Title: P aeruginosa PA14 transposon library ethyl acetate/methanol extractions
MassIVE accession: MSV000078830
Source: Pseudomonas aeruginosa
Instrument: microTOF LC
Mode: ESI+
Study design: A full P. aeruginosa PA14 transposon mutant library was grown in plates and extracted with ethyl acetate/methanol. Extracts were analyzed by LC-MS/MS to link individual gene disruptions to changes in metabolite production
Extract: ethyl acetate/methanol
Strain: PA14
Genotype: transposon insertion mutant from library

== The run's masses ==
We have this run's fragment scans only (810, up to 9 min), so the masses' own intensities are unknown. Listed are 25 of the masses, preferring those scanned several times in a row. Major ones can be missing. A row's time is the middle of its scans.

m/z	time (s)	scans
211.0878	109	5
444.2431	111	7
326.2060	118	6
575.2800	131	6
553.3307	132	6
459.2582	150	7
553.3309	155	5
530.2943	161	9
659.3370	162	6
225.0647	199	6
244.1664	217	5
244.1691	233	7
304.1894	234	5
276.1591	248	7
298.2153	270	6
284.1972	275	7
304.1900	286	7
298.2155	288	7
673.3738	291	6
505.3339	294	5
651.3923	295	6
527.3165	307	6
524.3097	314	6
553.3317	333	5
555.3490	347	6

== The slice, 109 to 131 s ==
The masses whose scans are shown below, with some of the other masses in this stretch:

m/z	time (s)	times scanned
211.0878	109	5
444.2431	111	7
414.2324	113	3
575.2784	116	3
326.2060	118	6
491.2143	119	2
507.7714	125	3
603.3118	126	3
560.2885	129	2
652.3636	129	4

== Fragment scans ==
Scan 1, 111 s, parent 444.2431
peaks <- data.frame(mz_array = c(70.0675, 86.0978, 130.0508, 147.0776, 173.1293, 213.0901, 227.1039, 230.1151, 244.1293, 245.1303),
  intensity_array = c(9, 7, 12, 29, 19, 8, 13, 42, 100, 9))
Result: Likely formula C19H33N5O7 ([M+H]+, ion C19H34N5O7+). (p = 0.96).
Peak formulas, by exact mass: 244.1293 C10H18N3O4+ | 227.1039 C10H15N2O4+ | 213.0901 C14H13O2+ | 173.1293 C8H17N2O2+ | 147.0776 C5H11N2O3+ | 130.0508 C5H8NO3+ | 86.0978 C5H12N+
Candidates for C19H33N5O7 [M+H]+, with the chance of each: CCC(C)C(NC(=O)C(N)CO)C(=O)N1CCCC1C(=O)NC(CCC(N)=O)C(=O)O (in silico) (0.13) | CC(C)CC(NC(=O)C(N)CO)C(=O)N1CCCC1C(=O)NC(CCC(N)=O)C(=O)O (in silico) (0.06) | not listed (0.81)

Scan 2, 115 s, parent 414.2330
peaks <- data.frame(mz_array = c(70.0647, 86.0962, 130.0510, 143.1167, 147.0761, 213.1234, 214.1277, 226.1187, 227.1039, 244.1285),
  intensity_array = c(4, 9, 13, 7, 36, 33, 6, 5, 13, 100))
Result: Likely formula C18H31N5O6 ([M+H]+, ion C18H32N5O6+). (p = 0.98). Class: Polypeptides.
Peak formulas, by exact mass: 244.1285 C10H18N3O4+ | 226.1187 C10H16N3O3+ | 213.1234 C10H17N2O3+ | 147.0761 C5H11N2O3+ | 143.1167 C7H15N2O+ | 130.0510 C5H8NO3+ | 86.0962 C5H12N+ | 70.0647 C4H8N+
Candidates for C18H31N5O6 [M+H]+, with the chance of each: CCC(C)C(NC(=O)CN)C(=O)N1CCCC1C(=O)NC(CCC(N)=O)C(=O)O (in silico) (0.12) | CC(C)CC(NC(=O)CN)C(=O)N1CCCC1C(=O)NC(CCC(N)=O)C(=O)O (in silico) (0.08) | not listed (0.80)

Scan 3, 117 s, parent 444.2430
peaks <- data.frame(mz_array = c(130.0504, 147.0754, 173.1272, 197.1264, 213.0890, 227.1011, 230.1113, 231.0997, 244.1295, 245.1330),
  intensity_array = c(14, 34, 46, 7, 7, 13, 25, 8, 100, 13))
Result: Likely formula C19H33N5O7 ([M+H]+, ion C19H34N5O7+). (p = 0.95).
Peak formulas, by exact mass: 244.1295 C10H18N3O4+ | 147.0754 C5H11N2O3+ | 130.0504 C5H8NO3+
Candidates for C19H33N5O7 [M+H]+, with the chance of each: CCC(C)C(NC(=O)C(N)CO)C(=O)N1CCCC1C(=O)NC(CCC(N)=O)C(=O)O (in silico) (0.13) | CC(C)CC(NC(=O)C(N)CO)C(=O)N1CCCC1C(=O)NC(CCC(N)=O)C(=O)O (in silico) (0.06) | not listed (0.81)

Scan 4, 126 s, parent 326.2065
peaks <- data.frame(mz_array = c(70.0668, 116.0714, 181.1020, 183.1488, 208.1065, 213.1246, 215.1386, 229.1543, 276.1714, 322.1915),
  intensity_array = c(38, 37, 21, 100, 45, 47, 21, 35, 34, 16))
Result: Likely formula C16H27N3O4 ([M+H]+, ion C16H28N3O4+). (p = 0.93).
Peak formulas, by exact mass: 276.1714 C15H22N3O2+ | 229.1543 C11H21N2O3+ loss of C5H7NO | 215.1386 C10H19N2O3+ | 213.1246 C10H17N2O3+ | 208.1065 C10H14N3O2+ | 183.1488 C10H19N2O+ | 181.1020 C14H13+ | 116.0714 C5H10NO2+ | 70.0668 C4H8N+
Candidates for C16H27N3O4 [M+H]+, with the chance of each: Ile-Pro-Pro, CCC(C)C(N)C(=O)N1CCCC1C(=O)N1CCCC1C(=O)O (0.12) | Leu-Pro-Pro, CC(C)CC(N)C(=O)N1CCCC1C(=O)N1CCCC1C(=O)O (0.06) | Pro-Ile-Pro, CCC(C)C(NC(=O)C1CCCN1)C(=O)N1CCCC1C(=O)O (0.05) | not listed (0.77)

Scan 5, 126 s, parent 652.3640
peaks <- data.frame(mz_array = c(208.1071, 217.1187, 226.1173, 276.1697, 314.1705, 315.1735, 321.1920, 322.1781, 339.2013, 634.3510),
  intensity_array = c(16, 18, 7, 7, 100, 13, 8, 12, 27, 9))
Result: Likely formula C30H49N7O9 ([M+H]+, ion C30H50N7O9+). (p = 0.96). Class: Polypeptides.
Peak formulas, by exact mass: 634.3510 C30H48N7O8+ loss of H2O | 226.1173 C10H16N3O3+ | 208.1071 C10H14N3O2+
Candidates for C30H49N7O9 [M+H]+, with the chance of each: CC(C)CC(NC(=O)C1CCCN1C(=O)C(N)CCC(N)=O)C(=O)N1CCCC1C(=O)N1CCCC1C(=O)NC(C(=O)O)C(C)O (in silico) (0.16) | not listed (0.84)

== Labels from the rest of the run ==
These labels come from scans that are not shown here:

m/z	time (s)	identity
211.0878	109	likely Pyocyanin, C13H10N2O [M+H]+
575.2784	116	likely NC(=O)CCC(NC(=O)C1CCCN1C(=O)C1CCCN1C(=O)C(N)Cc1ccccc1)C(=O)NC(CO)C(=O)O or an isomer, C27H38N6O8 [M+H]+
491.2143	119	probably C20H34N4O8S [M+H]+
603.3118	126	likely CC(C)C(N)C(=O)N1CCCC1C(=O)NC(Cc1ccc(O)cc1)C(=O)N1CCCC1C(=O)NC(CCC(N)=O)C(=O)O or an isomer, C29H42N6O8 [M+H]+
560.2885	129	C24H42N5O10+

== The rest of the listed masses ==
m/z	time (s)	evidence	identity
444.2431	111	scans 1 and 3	probably C19H33N5O7 [M+H]+
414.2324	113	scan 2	probably C18H31N5O6 [M+H]+
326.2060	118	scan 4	probably C16H27N3O4 [M+H]+
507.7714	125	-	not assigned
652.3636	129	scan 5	probably C30H49N7O9 [M+H]+